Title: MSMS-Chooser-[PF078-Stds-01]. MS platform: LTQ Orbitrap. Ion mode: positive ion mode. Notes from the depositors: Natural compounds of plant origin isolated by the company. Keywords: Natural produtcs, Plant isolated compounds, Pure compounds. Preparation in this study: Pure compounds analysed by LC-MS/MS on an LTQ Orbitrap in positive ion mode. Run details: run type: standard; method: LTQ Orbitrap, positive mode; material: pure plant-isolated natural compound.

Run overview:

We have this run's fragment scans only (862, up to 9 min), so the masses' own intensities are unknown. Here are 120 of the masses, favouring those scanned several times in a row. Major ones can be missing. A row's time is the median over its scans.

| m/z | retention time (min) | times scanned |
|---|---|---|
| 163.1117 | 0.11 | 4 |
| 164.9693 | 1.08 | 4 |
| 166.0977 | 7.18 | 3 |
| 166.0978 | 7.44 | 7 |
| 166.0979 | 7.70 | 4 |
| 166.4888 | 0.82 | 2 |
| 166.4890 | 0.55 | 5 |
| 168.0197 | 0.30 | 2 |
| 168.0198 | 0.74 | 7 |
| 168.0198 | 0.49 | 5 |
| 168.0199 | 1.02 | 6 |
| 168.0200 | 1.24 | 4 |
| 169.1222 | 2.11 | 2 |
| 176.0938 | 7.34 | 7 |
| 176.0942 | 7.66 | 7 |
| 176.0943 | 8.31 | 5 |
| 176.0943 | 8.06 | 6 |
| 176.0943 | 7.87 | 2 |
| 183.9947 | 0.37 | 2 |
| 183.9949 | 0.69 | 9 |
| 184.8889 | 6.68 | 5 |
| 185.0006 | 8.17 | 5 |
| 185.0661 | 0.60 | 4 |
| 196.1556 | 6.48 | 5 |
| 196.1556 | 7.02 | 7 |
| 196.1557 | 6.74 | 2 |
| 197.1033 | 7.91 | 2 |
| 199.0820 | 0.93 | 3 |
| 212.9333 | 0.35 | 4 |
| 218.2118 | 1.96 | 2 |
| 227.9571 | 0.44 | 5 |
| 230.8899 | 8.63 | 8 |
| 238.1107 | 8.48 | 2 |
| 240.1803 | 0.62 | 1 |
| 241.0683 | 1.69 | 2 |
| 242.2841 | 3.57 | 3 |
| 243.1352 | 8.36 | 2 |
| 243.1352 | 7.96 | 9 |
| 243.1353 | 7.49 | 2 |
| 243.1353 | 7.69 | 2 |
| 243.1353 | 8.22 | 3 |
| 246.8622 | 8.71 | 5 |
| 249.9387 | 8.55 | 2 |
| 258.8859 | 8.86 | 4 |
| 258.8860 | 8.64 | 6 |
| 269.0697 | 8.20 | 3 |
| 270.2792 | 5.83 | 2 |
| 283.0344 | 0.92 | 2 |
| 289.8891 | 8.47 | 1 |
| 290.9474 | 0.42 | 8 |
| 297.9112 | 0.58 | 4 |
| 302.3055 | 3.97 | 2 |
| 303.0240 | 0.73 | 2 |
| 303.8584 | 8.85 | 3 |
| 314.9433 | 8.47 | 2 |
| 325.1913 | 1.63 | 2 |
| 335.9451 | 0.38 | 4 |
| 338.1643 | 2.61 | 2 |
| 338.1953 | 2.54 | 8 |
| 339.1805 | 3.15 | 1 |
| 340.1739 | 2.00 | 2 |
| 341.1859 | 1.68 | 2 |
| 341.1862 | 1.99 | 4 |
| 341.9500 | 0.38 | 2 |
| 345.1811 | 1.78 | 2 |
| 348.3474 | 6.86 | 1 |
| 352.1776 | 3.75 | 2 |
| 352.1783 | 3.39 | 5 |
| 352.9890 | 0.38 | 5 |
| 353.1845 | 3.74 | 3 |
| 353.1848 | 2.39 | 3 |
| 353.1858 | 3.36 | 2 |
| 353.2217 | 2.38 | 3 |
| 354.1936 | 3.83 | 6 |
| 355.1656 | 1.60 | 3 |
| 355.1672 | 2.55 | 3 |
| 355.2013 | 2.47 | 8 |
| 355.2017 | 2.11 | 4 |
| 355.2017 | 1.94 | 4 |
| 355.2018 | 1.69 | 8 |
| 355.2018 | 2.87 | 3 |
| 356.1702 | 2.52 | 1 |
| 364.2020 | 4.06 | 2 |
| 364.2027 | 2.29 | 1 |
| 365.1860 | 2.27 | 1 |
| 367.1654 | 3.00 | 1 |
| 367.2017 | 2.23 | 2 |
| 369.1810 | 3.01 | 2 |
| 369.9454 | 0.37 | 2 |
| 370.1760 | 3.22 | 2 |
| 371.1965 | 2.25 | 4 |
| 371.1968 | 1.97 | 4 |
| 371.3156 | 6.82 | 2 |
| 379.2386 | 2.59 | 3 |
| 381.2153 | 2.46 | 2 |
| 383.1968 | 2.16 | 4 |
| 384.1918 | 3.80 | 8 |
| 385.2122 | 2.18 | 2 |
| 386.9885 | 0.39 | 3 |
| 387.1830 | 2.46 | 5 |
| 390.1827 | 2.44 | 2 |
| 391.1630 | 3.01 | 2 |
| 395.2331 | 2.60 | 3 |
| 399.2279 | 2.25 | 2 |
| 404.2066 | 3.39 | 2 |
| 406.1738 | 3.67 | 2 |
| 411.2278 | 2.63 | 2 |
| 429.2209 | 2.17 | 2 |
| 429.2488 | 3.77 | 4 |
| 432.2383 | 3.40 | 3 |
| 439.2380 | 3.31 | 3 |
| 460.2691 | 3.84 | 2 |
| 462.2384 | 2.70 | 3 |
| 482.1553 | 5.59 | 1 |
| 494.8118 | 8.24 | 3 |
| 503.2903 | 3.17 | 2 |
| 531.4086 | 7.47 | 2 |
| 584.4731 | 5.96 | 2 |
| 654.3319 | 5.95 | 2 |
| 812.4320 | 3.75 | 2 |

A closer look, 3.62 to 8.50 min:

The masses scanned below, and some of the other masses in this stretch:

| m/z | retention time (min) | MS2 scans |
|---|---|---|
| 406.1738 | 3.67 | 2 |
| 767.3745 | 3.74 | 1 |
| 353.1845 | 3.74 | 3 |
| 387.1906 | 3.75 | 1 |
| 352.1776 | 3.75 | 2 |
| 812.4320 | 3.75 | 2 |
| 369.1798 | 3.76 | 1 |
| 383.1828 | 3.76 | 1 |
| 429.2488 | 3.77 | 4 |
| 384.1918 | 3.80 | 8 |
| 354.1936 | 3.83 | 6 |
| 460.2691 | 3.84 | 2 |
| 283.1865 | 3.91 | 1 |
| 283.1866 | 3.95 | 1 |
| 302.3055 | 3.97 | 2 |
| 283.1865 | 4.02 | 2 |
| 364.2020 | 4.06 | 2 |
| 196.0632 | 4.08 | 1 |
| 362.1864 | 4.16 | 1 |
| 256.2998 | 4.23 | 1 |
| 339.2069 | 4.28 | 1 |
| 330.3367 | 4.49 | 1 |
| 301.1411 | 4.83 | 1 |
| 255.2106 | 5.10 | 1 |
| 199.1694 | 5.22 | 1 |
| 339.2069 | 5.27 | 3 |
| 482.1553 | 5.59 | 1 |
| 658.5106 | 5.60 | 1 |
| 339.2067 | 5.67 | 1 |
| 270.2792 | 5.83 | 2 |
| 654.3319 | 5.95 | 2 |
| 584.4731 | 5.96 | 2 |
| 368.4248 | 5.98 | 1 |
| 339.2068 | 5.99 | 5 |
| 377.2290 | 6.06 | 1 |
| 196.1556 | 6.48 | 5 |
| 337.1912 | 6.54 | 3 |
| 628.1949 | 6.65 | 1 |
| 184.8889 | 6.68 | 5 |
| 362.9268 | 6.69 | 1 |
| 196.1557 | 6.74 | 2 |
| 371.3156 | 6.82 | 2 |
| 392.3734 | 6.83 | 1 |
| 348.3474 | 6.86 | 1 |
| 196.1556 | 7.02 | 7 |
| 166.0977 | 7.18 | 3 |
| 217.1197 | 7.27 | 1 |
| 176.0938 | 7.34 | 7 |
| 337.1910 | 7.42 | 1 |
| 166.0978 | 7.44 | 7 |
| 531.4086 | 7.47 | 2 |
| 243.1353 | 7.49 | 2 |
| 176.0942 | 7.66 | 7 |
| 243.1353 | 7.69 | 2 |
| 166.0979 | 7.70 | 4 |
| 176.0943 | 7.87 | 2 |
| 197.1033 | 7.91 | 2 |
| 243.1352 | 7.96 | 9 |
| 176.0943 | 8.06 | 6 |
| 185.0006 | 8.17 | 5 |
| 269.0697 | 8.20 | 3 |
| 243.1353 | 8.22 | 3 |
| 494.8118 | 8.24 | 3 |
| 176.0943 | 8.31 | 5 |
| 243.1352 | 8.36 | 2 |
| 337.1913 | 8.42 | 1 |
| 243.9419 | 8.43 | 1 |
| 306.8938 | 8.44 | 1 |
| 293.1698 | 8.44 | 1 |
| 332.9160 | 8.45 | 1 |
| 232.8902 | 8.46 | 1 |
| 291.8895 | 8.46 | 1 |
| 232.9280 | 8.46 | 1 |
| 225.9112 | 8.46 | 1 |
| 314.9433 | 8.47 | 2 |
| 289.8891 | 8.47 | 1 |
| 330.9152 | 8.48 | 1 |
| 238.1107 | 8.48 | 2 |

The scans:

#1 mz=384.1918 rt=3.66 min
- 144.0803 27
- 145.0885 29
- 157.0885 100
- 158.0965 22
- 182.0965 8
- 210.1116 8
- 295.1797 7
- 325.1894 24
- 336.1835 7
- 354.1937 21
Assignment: Likely formula C21H25N3O4 ([M+H]+, ion C21H26N3O4+). Confidence 0.73.
Peaks:
325.1894 = C20H25N2O2+ (CHNO2 lost)
295.1797 = C19H23N2O+ (C2H3NO3 lost)
210.1116 = C11H16NO3+
182.0965 = C13H12N+
158.0965 = C11H12N+
157.0885 = C11H11N+•
145.0885 = C10H11N+•
144.0803 = C10H10N+

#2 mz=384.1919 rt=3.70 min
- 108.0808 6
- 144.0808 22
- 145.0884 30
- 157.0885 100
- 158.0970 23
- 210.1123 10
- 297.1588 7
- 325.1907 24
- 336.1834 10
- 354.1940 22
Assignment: Likely formula C21H25N3O4 ([M+H]+, ion C21H26N3O4+). Confidence 0.73.
Peaks:
325.1907 = C20H25N2O2+ (CHNO2 lost)
297.1588 = C18H21N2O2+ (C3H5NO2 lost)
210.1123 = C11H16NO3+
158.0970 = C11H12N+
157.0885 = C11H11N+•
145.0884 = C10H11N+•
144.0808 = C10H10N+
108.0808 = C7H10N+

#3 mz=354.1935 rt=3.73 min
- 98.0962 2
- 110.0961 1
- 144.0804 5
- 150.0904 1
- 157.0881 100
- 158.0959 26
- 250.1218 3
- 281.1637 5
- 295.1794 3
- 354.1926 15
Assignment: By mass alone: 158.0959 C11H12N+, 144.0804 C10H10N+. Formula candidates: C18H28NO6+, score 0.26.

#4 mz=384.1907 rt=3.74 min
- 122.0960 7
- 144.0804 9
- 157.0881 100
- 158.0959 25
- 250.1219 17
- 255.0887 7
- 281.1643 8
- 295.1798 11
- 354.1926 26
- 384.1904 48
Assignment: Likely formula C21H25N3O4 ([M+H]+, ion C21H26N3O4+). Confidence 0.85.
Peaks:
384.1904 = C21H26N3O4+ (precursor)
295.1798 = C19H23N2O+ (C2H3NO3 lost)
281.1643 = C18H21N2O+
250.1219 = C17H16NO+
158.0959 = C11H12N+
157.0881 = C11H11N+•
144.0804 = C10H10N+
122.0960 = C8H12N+

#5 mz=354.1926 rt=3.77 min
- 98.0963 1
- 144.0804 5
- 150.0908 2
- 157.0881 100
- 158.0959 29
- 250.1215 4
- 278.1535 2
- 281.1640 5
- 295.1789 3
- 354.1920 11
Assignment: By mass alone: 158.0959 C11H12N+, 144.0804 C10H10N+.

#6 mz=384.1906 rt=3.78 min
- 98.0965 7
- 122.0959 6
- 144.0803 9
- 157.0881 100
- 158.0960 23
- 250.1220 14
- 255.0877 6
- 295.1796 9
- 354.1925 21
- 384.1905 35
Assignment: Likely formula C21H25N3O4 ([M+H]+, ion C21H26N3O4+). Confidence 0.84.
Peaks:
384.1905 = C21H26N3O4+ (precursor)
295.1796 = C19H23N2O+ (C2H3NO3 lost)
250.1220 = C17H16NO+
158.0960 = C11H12N+
157.0881 = C11H11N+•
144.0803 = C10H10N+
122.0959 = C8H12N+
98.0965 = C6H12N+

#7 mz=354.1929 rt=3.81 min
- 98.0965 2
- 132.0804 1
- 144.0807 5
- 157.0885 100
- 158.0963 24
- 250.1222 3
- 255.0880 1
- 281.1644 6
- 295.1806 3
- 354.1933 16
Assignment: By mass alone: 158.0963 C11H12N+.

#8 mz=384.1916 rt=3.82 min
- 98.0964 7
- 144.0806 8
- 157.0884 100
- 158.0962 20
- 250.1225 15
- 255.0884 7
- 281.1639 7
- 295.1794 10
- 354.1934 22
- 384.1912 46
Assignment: Likely formula C21H25N3O4 ([M+H]+, ion C21H26N3O4+). Confidence 0.84.
Peaks:
384.1912 = C21H26N3O4+ (precursor)
295.1794 = C19H23N2O+ (C2H3NO3 lost)
281.1639 = C18H21N2O+
250.1225 = C17H16NO+
158.0962 = C11H12N+
157.0884 = C11H11N+•
144.0806 = C10H10N+
98.0964 = C6H12N+

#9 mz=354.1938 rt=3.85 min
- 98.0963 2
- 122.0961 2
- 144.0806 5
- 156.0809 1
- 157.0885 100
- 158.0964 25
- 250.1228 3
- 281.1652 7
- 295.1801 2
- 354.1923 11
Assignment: By mass alone: 158.0964 C11H12N+, 144.0806 C10H10N+.

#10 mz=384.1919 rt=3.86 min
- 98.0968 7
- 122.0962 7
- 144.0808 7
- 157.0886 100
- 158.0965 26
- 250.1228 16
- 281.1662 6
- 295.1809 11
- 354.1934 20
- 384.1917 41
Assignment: Likely formula C21H25N3O4 ([M+H]+, ion C21H26N3O4+). Confidence 0.84.
Peaks:
384.1917 = C21H26N3O4+ (precursor)
295.1809 = C19H23N2O+ (C2H3NO3 lost)
281.1662 = C18H21N2O+
250.1228 = C17H16NO+
158.0965 = C11H12N+
157.0886 = C11H11N+•
144.0808 = C10H10N+
122.0962 = C8H12N+
98.0968 = C6H12N+

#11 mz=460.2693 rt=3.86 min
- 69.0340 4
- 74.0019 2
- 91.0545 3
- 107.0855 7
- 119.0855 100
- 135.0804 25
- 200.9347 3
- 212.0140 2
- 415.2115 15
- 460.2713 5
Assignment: Precursor loses C2H7N to 415.2115. Formula candidates: C26H38NO6+, score 0.58. Assuming C26H38NO6+: assigned product ions: 415.2115 C24H31O6+, 135.0804 C9H11O+, 119.0855 C9H11+, 107.0855 C8H11+, 69.0340 C4H5O+. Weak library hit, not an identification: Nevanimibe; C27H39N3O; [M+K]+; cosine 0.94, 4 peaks.

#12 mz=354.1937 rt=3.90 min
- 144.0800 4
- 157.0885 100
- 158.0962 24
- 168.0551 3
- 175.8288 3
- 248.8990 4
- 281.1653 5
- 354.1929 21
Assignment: By mass alone: 158.0962 C11H12N+.

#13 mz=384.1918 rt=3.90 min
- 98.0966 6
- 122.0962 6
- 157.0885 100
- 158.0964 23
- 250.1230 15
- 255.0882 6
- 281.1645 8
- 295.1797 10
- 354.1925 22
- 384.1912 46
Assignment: Likely formula C21H25N3O4 ([M+H]+, ion C21H26N3O4+). Confidence 0.85.
Peaks:
384.1912 = C21H26N3O4+ (precursor)
295.1797 = C19H23N2O+ (C2H3NO3 lost)
281.1645 = C18H21N2O+
250.1230 = C17H16NO+
158.0964 = C11H12N+
157.0885 = C11H11N+•
122.0962 = C8H12N+
98.0966 = C6H12N+

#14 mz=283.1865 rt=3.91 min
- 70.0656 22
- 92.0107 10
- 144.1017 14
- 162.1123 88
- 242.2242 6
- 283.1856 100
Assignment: [M+H]+ of C11H26N2O6, probably Bis-tris propane, OCC(CO)(CO)NCCCNC(CO)(CO)CO. Confidence 0.72. Class: Organonitrogen compounds.
Peaks:
283.1856 = C11H27N2O6+ (precursor)
162.1123 = C7H16NO3+ (piece *CCCNC(CO)(CO)CO)
144.1017 = C7H14NO2+
70.0656 = C4H8N+
Structure candidates for C11H26N2O6 [M+H]+, most likely first:
Bis-tris propane, OCC(CO)(CO)NCCCNC(CO)(CO)CO: 0.72
none of these: 0.28

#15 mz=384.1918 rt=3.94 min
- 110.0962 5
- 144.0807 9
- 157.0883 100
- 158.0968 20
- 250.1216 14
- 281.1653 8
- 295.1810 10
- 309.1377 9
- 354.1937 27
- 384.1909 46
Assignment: Likely formula C21H25N3O4 ([M+H]+, ion C21H26N3O4+). Confidence 0.83.
Peaks:
384.1909 = C21H26N3O4+ (precursor)
295.1810 = C19H23N2O+ (C2H3NO3 lost)
281.1653 = C18H21N2O+
250.1216 = C17H16NO+
158.0968 = C11H12N+
157.0883 = C11H11N+•
144.0807 = C10H10N+
110.0962 = C7H12N+

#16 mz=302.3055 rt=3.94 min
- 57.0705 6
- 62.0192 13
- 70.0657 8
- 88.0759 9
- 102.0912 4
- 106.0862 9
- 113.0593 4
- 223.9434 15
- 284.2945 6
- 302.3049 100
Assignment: Ion formula C18H40NO2+; adduct and structure open. Confidence 1.00.
Peaks:
302.3049 = C18H40NO2+ (precursor)
284.2945 = C18H38NO+ (H2O lost)
57.0705 = C4H9+

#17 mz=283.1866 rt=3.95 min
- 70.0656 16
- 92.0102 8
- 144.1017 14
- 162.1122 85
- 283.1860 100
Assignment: [M+H]+ of C11H26N2O6, probably Bis-tris propane, OCC(CO)(CO)NCCCNC(CO)(CO)CO. Confidence 0.73. Class: Organonitrogen compounds.
Peaks:
283.1860 = C11H27N2O6+ (precursor)
162.1122 = C7H16NO3+ (piece *CCCNC(CO)(CO)CO)
144.1017 = C7H14NO2+
70.0656 = C4H8N+
Structure candidates for C11H26N2O6 [M+H]+, most likely first:
Bis-tris propane, OCC(CO)(CO)NCCCNC(CO)(CO)CO: 0.73
none of these: 0.27

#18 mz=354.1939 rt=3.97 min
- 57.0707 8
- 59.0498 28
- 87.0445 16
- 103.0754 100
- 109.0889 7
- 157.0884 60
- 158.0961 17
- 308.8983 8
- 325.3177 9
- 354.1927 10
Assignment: By mass alone: 158.0961 C11H12N+, 87.0445 C4H7O2+, 59.0498 C3H7O+, 57.0707 C4H9+. Formula candidates: C15H32NO6S+, score 0.15; C18H29ClN3O2+, score 0.09.

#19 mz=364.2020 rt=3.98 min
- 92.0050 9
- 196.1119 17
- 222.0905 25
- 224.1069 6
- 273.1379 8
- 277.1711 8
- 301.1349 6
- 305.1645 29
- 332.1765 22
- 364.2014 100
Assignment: Likely formula C22H25N3O2 ([M+H]+, ion C22H26N3O2+). Confidence 0.82.
Peaks:
364.2014 = C22H26N3O2+ (precursor)
332.1765 = C21H22N3O+ (CH4O lost)
305.1645 = C20H21N2O+ (C2H5NO lost)
301.1349 = C20H17N2O+
277.1711 = C19H21N2+ (C3H5NO2 lost)
273.1379 = C19H17N2+ (C3H9NO2 lost)
224.1069 = C15H14NO+
222.0905 = C15H12NO+
196.1119 = C14H14N+
Structure candidates for C22H25N3O2 [M+H]+, most likely first:
CCC12CCC(C#N)N3CCC4(C(=C(C(=O)OC)C1)Nc1ccccc14)C32: 0.30
CCC12CCCN3C(C#N)CC4(C(=C(C(=O)OC)C1)Nc1ccccc14)C32: 0.06
COC1=NC23Cc4c([nH]c5ccccc45)C(C)(C)C2CC12CCCN2C3=O: 0.04
none of these: 0.60

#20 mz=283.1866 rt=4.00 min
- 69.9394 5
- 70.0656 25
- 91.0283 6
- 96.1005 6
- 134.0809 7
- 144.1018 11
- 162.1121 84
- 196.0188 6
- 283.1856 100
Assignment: [M+H]+ of C11H26N2O6, probably Bis-tris propane, OCC(CO)(CO)NCCCNC(CO)(CO)CO. Confidence 0.71. Class: Organonitrogen compounds.
Peaks:
283.1856 = C11H27N2O6+ (precursor)
162.1121 = C7H16NO3+ (piece *CCCNC(CO)(CO)CO)
144.1018 = C7H14NO2+
134.0809 = C5H12NO3+ (piece *CNC(CO)(CO)CO)
91.0283 = C5H3N2+
70.0656 = C4H8N+
Structure candidates for C11H26N2O6 [M+H]+, most likely first:
Bis-tris propane, OCC(CO)(CO)NCCCNC(CO)(CO)CO: 0.71
none of these: 0.29

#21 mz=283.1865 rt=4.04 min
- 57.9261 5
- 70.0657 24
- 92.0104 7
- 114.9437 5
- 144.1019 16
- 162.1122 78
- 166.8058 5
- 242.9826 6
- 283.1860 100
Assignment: [M+H]+ of C11H26N2O6, probably Bis-tris propane, OCC(CO)(CO)NCCCNC(CO)(CO)CO. Confidence 0.72. Class: Organonitrogen compounds.
Peaks:
283.1860 = C11H27N2O6+ (precursor)
162.1122 = C7H16NO3+ (piece *CCCNC(CO)(CO)CO)
144.1019 = C7H14NO2+
70.0657 = C4H8N+
Structure candidates for C11H26N2O6 [M+H]+, most likely first:
Bis-tris propane, OCC(CO)(CO)NCCCNC(CO)(CO)CO: 0.72
none of these: 0.28

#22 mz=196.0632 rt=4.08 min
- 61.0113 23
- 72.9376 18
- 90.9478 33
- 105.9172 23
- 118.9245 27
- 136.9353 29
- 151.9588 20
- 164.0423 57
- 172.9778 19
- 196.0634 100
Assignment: Best ion formula, uncertain: C6H14NO4S+. This spectrum alone may not be enough to confirm it. Some main peaks are unassigned, so the spectrum may be mixed.

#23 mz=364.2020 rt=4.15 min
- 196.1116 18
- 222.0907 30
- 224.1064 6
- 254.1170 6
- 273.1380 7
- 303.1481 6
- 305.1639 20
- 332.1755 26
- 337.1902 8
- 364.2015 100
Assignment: Likely formula C22H25N3O2 ([M+H]+, ion C22H26N3O2+). Confidence 0.87.
Peaks:
364.2015 = C22H26N3O2+ (precursor)
337.1902 = C21H25N2O2+ (HCN lost)
332.1755 = C21H22N3O+ (CH4O lost)
305.1639 = C20H21N2O+ (C2H5NO lost)
303.1481 = C20H19N2O+ (C2H7NO lost)
273.1380 = C19H17N2+ (C3H9NO2 lost)
254.1170 = C16H16NO2+
224.1064 = C15H14NO+
222.0907 = C15H12NO+
196.1116 = C14H14N+

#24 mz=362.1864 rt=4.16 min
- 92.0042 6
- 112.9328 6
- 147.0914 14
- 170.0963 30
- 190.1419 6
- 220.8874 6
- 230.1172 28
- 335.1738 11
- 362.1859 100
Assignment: Best ion formula, uncertain: C22H24N3O2+. Confidence 0.65.
Peaks:
362.1859 = C22H24N3O2+ (precursor)
335.1738 = C21H23N2O2+ (HCN lost)
230.1172 = C14H16NO2+
170.0963 = C12H12N+
147.0914 = C9H11N2+

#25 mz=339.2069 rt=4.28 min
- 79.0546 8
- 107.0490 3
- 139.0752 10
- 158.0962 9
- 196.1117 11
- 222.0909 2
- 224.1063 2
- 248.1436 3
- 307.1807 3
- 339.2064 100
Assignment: Likely formula C21H26N2O2 ([M+H]+, ion C21H27N2O2+). Confidence 0.98.
Peaks:
339.2064 = C21H27N2O2+ (precursor)
307.1807 = C20H23N2O+ (CH4O lost)
248.1436 = C18H18N+ (C3H9NO2 lost)
224.1063 = C15H14NO+
222.0909 = C15H12NO+
196.1117 = C14H14N+
158.0962 = C11H12N+
139.0752 = C8H11O2+
107.0490 = C7H7O+
79.0546 = C6H7+
Structure candidates for C21H26N2O2 [M+H]+, most likely first:
Talcarpine, CC1OCC2C(CC3c4c(c5ccccc5n4C)CC2N3C)C1C=O: 0.05
CC=C1CN(C)C2Cc3c([nH]c4ccccc34)CCC1C2C(=O)OC (in silico): 0.05
none of these: 0.90

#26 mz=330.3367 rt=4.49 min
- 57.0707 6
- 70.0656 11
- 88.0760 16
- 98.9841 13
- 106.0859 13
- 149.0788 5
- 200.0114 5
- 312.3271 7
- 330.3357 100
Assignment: Ion formula C20H44NO2+; adduct and structure open. Confidence 1.00.
Peaks:
330.3357 = C20H44NO2+ (precursor)
312.3271 = C20H42NO+ (H2O lost)
57.0707 = C4H9+

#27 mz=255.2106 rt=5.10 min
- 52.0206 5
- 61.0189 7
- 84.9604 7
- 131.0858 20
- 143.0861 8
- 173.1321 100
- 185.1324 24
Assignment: Ion formula C19H27+; adduct and structure open. Confidence 1.00.
Peaks:
185.1324 = C14H17+ (C5H10 lost)
173.1321 = C13H17+ (C6H10 lost)
143.0861 = C11H11+
131.0858 = C10H11+

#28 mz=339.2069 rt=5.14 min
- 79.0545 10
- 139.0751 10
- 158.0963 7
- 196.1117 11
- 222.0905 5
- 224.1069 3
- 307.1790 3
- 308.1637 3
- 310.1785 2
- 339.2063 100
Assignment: Likely formula C21H26N2O2 ([M+H]+, ion C21H27N2O2+). Confidence 0.98.
Peaks:
339.2063 = C21H27N2O2+ (precursor)
310.1785 = C20H24NO2+ (CH3N lost)
308.1637 = C20H22NO2+ (CH5N lost)
307.1790 = C20H23N2O+ (CH4O lost)
224.1069 = C15H14NO+
222.0905 = C15H12NO+
196.1117 = C14H14N+
158.0963 = C11H12N+
139.0751 = C8H11O2+
79.0545 = C6H7+
Structure candidates for C21H26N2O2 [M+H]+, most likely first:
Talcarpine, CC1OCC2C(CC3c4c(c5ccccc5n4C)CC2N3C)C1C=O: 0.05
CC=C1CN(C)C2Cc3c([nH]c4ccccc34)CCC1C2C(=O)OC (in silico): 0.05
none of these: 0.90

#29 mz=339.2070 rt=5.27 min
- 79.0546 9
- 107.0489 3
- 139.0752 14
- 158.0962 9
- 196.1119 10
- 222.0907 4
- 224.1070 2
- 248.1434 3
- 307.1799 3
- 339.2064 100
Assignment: Likely formula C21H26N2O2 ([M+H]+, ion C21H27N2O2+). Confidence 0.98.
Peaks:
339.2064 = C21H27N2O2+ (precursor)
307.1799 = C20H23N2O+ (CH4O lost)
248.1434 = C18H18N+ (C3H9NO2 lost)
224.1070 = C15H14NO+
222.0907 = C15H12NO+
196.1119 = C14H14N+
158.0962 = C11H12N+
139.0752 = C8H11O2+
107.0489 = C7H7O+
79.0546 = C6H7+
Structure candidates for C21H26N2O2 [M+H]+, most likely first:
Talcarpine, CC1OCC2C(CC3c4c(c5ccccc5n4C)CC2N3C)C1C=O: 0.05
CC=C1CN(C)C2Cc3c([nH]c4ccccc34)CCC1C2C(=O)OC (in silico): 0.05
none of these: 0.90

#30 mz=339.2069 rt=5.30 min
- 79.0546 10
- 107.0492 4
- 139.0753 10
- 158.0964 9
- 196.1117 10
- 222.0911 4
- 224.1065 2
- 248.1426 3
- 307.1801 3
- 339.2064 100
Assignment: Likely formula C21H26N2O2 ([M+H]+, ion C21H27N2O2+). Confidence 0.98.
Peaks:
339.2064 = C21H27N2O2+ (precursor)
307.1801 = C20H23N2O+ (CH4O lost)
248.1426 = C18H18N+ (C3H9NO2 lost)
224.1065 = C15H14NO+
222.0911 = C15H12NO+
196.1117 = C14H14N+
158.0964 = C11H12N+
139.0753 = C8H11O2+
107.0492 = C7H7O+
79.0546 = C6H7+
Structure candidates for C21H26N2O2 [M+H]+, most likely first:
Talcarpine, CC1OCC2C(CC3c4c(c5ccccc5n4C)CC2N3C)C1C=O: 0.05
CC=C1CN(C)C2Cc3c([nH]c4ccccc34)CCC1C2C(=O)OC (in silico): 0.05
none of these: 0.90

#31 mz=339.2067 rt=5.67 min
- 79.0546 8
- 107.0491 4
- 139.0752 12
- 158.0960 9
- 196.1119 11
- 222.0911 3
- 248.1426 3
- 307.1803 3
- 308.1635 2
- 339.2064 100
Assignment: Likely formula C21H26N2O2 ([M+H]+, ion C21H27N2O2+). Confidence 0.98.
Peaks:
339.2064 = C21H27N2O2+ (precursor)
308.1635 = C20H22NO2+ (CH5N lost)
307.1803 = C20H23N2O+ (CH4O lost)
248.1426 = C18H18N+ (C3H9NO2 lost)
222.0911 = C15H12NO+
196.1119 = C14H14N+
158.0960 = C11H12N+
139.0752 = C8H11O2+
107.0491 = C7H7O+
79.0546 = C6H7+
Structure candidates for C21H26N2O2 [M+H]+, most likely first:
Talcarpine, CC1OCC2C(CC3c4c(c5ccccc5n4C)CC2N3C)C1C=O: 0.05
CC=C1CN(C)C2Cc3c([nH]c4ccccc34)CCC1C2C(=O)OC (in silico): 0.05
none of these: 0.90

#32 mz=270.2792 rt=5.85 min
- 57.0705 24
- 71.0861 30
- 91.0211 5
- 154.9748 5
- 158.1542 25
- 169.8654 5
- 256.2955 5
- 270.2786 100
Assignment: Likely formula C17H35NO ([M+H]+, ion C17H36NO+). Confidence 0.96.
Peaks:
270.2786 = C17H36NO+ (precursor)
158.1542 = C9H20NO+
71.0861 = C5H11+
57.0705 = C4H9+
Structure candidates for C17H35NO [M+H]+, most likely first:
N,N-bis(2-ethylhexyl)formamide, CCCCC(CC)CN(C=O)CC(CC)CCCC: 0.28
N,N-dioctylformamide, CCCCCCCCN(C=O)CCCCCCCC: 0.06
N-octylnonanamide, CCCCCCCCNC(=O)CCCCCCCC: 0.04
none of these: 0.62

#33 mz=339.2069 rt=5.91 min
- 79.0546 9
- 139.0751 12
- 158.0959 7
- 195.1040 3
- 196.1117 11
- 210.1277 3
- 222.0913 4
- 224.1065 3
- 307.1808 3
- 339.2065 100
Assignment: Likely formula C21H26N2O2 ([M+H]+, ion C21H27N2O2+). Confidence 0.98.
Peaks:
339.2065 = C21H27N2O2+ (precursor)
307.1808 = C20H23N2O+ (CH4O lost)
224.1065 = C15H14NO+
222.0913 = C15H12NO+
210.1277 = C15H16N+
196.1117 = C14H14N+
195.1040 = C14H13N+•
158.0959 = C11H12N+
139.0751 = C8H11O2+
79.0546 = C6H7+
Structure candidates for C21H26N2O2 [M+H]+, most likely first:
Talcarpine, CC1OCC2C(CC3c4c(c5ccccc5n4C)CC2N3C)C1C=O: 0.05
CC=C1CN(C)C2Cc3c([nH]c4ccccc34)CCC1C2C(=O)OC (in silico): 0.05
none of these: 0.90

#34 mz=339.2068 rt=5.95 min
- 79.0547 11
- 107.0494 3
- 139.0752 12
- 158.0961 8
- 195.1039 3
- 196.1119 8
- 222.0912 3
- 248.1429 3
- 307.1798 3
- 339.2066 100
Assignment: Likely formula C21H26N2O2 ([M+H]+, ion C21H27N2O2+). Confidence 0.98.
Peaks:
339.2066 = C21H27N2O2+ (precursor)
307.1798 = C20H23N2O+ (CH4O lost)
248.1429 = C18H18N+ (C3H9NO2 lost)
222.0912 = C15H12NO+
196.1119 = C14H14N+
195.1039 = C14H13N+•
158.0961 = C11H12N+
139.0752 = C8H11O2+
107.0494 = C7H7O+
79.0547 = C6H7+
Structure candidates for C21H26N2O2 [M+H]+, most likely first:
Talcarpine, CC1OCC2C(CC3c4c(c5ccccc5n4C)CC2N3C)C1C=O: 0.05
CC=C1CN(C)C2Cc3c([nH]c4ccccc34)CCC1C2C(=O)OC (in silico): 0.05
none of these: 0.90

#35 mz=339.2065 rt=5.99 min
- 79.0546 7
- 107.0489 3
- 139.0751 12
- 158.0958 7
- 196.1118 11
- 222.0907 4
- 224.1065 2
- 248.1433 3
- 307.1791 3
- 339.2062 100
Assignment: Likely formula C21H26N2O2 ([M+H]+, ion C21H27N2O2+). Confidence 0.98.
Peaks:
339.2062 = C21H27N2O2+ (precursor)
307.1791 = C20H23N2O+ (CH4O lost)
248.1433 = C18H18N+ (C3H9NO2 lost)
224.1065 = C15H14NO+
222.0907 = C15H12NO+
196.1118 = C14H14N+
158.0958 = C11H12N+
139.0751 = C8H11O2+
107.0489 = C7H7O+
79.0546 = C6H7+
Structure candidates for C21H26N2O2 [M+H]+, most likely first:
Talcarpine, CC1OCC2C(CC3c4c(c5ccccc5n4C)CC2N3C)C1C=O: 0.05
CC=C1CN(C)C2Cc3c([nH]c4ccccc34)CCC1C2C(=O)OC (in silico): 0.05
none of these: 0.90

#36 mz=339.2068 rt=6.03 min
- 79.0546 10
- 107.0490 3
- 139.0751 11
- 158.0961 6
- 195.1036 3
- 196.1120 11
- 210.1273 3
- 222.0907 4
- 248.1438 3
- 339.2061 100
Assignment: Likely formula C21H26N2O2 ([M+H]+, ion C21H27N2O2+). Confidence 0.98.
Peaks:
339.2061 = C21H27N2O2+ (precursor)
248.1438 = C18H18N+ (C3H9NO2 lost)
222.0907 = C15H12NO+
210.1273 = C15H16N+
196.1120 = C14H14N+
195.1036 = C14H13N+•
158.0961 = C11H12N+
139.0751 = C8H11O2+
107.0490 = C7H7O+
79.0546 = C6H7+
Structure candidates for C21H26N2O2 [M+H]+, most likely first:
Talcarpine, CC1OCC2C(CC3c4c(c5ccccc5n4C)CC2N3C)C1C=O: 0.05
CC=C1CN(C)C2Cc3c([nH]c4ccccc34)CCC1C2C(=O)OC (in silico): 0.05
none of these: 0.90

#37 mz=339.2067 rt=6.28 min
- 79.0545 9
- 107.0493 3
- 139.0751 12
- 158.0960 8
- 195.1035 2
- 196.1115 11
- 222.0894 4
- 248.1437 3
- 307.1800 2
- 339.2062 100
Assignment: Likely formula C21H26N2O2 ([M+H]+, ion C21H27N2O2+). Confidence 0.98.
Peaks:
339.2062 = C21H27N2O2+ (precursor)
307.1800 = C20H23N2O+ (CH4O lost)
248.1437 = C18H18N+ (C3H9NO2 lost)
196.1115 = C14H14N+
195.1035 = C14H13N+•
158.0960 = C11H12N+
139.0751 = C8H11O2+
107.0493 = C7H7O+
79.0545 = C6H7+
Structure candidates for C21H26N2O2 [M+H]+, most likely first:
Talcarpine, CC1OCC2C(CC3c4c(c5ccccc5n4C)CC2N3C)C1C=O: 0.05
CC=C1CN(C)C2Cc3c([nH]c4ccccc34)CCC1C2C(=O)OC (in silico): 0.05
none of these: 0.90

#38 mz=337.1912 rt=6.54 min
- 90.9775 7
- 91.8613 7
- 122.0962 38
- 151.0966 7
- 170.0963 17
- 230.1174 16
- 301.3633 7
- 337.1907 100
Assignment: Best ion formula, uncertain: C21H25N2O2+. Confidence 0.51.
Peaks:
337.1907 = C21H25N2O2+ (precursor)
230.1174 = C14H16NO2+
170.0963 = C12H12N+
122.0962 = C8H12N+

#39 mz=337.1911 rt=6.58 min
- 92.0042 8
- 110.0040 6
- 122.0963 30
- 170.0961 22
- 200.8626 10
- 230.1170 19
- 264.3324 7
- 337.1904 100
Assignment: Ion formula C21H25N2O2+; adduct and structure open. Confidence 0.98.
Peaks:
337.1904 = C21H25N2O2+ (precursor)
230.1170 = C14H16NO2+
170.0961 = C12H12N+
122.0963 = C8H12N+

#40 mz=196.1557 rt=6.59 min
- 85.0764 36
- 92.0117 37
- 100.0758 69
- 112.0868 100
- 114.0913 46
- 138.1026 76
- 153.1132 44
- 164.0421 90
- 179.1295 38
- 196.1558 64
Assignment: Ion formula C9H18N5+; adduct and structure open. Confidence 0.99.
Peaks:
196.1558 = C9H18N5+ (precursor)
179.1295 = C9H15N4+ (NH3 lost)
153.1132 = C7H13N4+ (C2H5N lost)
138.1026 = C7H12N3+ (C2H6N2 lost)
112.0868 = C5H10N3+ (C4H8N2 lost)
85.0764 = C4H9N2+

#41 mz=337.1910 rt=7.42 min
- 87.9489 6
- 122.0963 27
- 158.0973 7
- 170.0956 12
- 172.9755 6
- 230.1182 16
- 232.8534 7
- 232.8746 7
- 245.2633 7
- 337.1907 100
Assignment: Best ion formula, uncertain: C21H25N2O2+. Confidence 0.87.
Peaks:
337.1907 = C21H25N2O2+ (precursor)
230.1182 = C14H16NO2+
170.0956 = C12H12N+
158.0973 = C11H12N+
122.0963 = C8H12N+

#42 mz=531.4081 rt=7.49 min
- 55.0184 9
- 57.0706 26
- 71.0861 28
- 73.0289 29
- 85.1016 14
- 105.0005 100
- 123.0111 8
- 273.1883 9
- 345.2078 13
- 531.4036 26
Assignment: [M+H]+ of C30H58O5S; probably CCCCCCCCCCCCOC(=O)CCSCCC(=O)OCCCCCCC(O)CCCCC or a near isomer. Confidence 0.86.
Peaks:
531.4036 = C30H59O5S+ (precursor)
345.2078 = C18H33O4S+
273.1883 = C15H29O2S+
123.0111 = C3H7O3S+
105.0005 = C3H5O2S+
85.1016 = C6H13+
73.0289 = C3H5O2+
71.0861 = C5H11+
57.0706 = C4H9+
55.0184 = C3H3O+

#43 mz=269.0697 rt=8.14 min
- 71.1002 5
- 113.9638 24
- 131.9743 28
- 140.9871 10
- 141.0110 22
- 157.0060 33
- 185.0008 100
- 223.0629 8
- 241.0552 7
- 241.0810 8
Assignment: Reads as calcium adduct ion (CaC9H18O5Na+). Confidence 0.63.

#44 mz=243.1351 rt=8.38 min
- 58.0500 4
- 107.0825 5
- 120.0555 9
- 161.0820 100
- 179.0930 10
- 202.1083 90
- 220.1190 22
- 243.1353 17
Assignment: Unassigned.

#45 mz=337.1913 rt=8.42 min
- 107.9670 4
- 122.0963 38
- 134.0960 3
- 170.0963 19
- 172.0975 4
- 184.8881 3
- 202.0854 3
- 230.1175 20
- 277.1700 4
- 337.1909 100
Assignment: Best ion formula, uncertain: C21H25N2O2+. Confidence 0.51.
Peaks:
337.1909 = C21H25N2O2+ (precursor)
277.1700 = C19H21N2+ (C2H4O2 lost)
230.1175 = C14H16NO2+
202.0854 = C12H12NO2+
170.0963 = C12H12N+
134.0960 = C9H12N+
122.0963 = C8H12N+

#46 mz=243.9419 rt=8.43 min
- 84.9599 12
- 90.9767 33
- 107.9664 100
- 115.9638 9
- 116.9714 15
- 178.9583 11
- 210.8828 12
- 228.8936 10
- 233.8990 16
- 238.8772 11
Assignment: Reads as inorganic or metal-containing ion. Confidence 0.80.

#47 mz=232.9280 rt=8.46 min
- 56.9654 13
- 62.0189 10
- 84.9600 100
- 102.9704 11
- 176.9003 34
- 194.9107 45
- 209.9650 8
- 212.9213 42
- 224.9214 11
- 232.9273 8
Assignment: Reads as inorganic or metal-containing ion. Confidence 0.80.

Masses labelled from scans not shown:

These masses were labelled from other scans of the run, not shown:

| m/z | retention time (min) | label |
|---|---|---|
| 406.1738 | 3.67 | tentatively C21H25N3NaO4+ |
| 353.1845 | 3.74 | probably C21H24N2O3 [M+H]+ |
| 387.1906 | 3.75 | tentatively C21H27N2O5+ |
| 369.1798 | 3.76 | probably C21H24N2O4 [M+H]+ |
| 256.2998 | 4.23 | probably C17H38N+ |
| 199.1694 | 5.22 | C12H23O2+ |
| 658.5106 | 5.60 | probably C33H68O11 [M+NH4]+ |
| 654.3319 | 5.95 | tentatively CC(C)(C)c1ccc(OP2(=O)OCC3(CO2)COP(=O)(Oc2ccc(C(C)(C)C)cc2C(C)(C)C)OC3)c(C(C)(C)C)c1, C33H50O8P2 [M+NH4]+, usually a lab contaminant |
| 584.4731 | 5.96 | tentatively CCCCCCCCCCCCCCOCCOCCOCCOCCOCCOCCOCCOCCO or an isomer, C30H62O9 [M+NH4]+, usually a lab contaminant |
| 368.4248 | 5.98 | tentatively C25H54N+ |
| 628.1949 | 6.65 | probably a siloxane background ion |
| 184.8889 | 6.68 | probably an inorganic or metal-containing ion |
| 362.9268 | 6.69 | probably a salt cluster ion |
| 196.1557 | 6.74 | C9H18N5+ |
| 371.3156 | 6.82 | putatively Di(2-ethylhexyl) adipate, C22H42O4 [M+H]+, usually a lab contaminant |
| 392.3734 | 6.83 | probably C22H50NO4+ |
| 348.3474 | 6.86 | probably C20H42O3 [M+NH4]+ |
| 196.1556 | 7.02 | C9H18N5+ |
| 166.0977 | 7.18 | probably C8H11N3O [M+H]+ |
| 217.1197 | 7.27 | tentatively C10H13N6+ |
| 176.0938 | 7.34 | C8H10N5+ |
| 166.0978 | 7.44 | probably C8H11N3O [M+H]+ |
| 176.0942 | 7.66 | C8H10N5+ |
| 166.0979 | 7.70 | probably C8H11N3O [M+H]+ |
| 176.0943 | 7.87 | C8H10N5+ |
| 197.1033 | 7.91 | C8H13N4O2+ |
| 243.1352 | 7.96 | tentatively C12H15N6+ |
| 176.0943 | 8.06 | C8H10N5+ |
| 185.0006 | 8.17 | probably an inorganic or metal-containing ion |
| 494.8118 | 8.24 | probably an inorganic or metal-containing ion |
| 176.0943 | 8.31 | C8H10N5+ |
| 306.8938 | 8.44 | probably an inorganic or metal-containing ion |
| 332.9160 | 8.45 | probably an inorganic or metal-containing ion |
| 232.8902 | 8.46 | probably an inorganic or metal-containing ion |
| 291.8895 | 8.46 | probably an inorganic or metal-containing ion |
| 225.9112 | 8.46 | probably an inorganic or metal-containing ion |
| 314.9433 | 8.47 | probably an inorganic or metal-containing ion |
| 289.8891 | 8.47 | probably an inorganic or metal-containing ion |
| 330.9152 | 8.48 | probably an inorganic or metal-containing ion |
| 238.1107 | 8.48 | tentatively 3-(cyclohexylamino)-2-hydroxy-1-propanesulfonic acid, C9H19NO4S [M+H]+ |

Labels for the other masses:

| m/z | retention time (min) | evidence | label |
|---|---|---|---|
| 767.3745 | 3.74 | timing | probably [2M+H]+ of the molecule that gives 384.1918 (C21H25N3O4) |
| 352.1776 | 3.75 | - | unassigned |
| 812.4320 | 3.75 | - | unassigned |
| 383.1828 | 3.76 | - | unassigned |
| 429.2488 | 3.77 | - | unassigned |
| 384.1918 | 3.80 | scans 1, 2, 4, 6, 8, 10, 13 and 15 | probably C21H25N3O4 [M+H]+ |
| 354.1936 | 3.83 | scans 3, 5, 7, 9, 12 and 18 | unassigned |
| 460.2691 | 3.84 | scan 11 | unassigned |
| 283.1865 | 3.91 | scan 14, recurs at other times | likely Bis-tris propane, C11H26N2O6 [M+H]+, usually a lab contaminant (perhaps background, or a peak's tail) |
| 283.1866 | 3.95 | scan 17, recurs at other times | likely Bis-tris propane, C11H26N2O6 [M+H]+, usually a lab contaminant (perhaps background, or a peak's tail) |
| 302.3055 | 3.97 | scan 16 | C18H40NO2+ |
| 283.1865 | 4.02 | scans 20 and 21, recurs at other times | likely Bis-tris propane, C11H26N2O6 [M+H]+, usually a lab contaminant (perhaps background, or a peak's tail) |
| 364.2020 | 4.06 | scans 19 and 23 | probably C22H25N3O2 [M+H]+ |
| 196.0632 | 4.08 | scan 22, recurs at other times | tentatively C6H14NO4S+ (the spectrum may be mixed) (perhaps background, or a peak's tail) |
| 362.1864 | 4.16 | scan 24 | tentatively C22H24N3O2+ |
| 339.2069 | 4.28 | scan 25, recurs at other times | probably C21H26N2O2 [M+H]+ (perhaps background, or a peak's tail) |
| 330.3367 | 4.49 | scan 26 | C20H44NO2+ |
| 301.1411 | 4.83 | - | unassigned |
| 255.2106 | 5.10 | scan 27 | C19H27+ |
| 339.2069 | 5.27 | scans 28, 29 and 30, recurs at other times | probably C21H26N2O2 [M+H]+ (perhaps background, or a peak's tail) |
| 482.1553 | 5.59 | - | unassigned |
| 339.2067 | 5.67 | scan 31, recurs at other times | probably C21H26N2O2 [M+H]+ (perhaps background, or a peak's tail) |
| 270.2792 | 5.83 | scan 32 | probably C17H35NO [M+H]+ |
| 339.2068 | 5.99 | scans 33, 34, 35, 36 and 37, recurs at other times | probably C21H26N2O2 [M+H]+ (perhaps background, or a peak's tail) |
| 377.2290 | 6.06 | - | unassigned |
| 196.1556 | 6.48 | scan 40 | C9H18N5+ |
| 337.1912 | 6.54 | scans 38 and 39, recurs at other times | tentatively C21H25N2O2+ (perhaps background, or a peak's tail) |
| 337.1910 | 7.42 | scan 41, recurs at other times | tentatively C21H25N2O2+ (perhaps background, or a peak's tail) |
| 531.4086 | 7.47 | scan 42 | likely CCCCCCCCCCCCOC(=O)CCSCCC(=O)OCCCCCCC(O)CCCCC or an isomer, C30H58O5S [M+H]+, usually a lab contaminant |
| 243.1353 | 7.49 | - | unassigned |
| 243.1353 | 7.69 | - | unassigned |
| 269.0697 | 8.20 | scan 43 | probably a calcium adduct ion |
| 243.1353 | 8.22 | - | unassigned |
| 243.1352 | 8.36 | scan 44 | unassigned |
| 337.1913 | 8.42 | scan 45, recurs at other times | tentatively C21H25N2O2+ (perhaps background, or a peak's tail) |
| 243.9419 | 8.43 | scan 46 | probably an inorganic or metal-containing ion |
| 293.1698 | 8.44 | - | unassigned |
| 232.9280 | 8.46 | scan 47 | probably an inorganic or metal-containing ion |

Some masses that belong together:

- At 3.80 min, 2 masses probably come from one molecule, C21H25N3O4: 384.1918 [M+H]+ and 767.3745 [2M+H]+.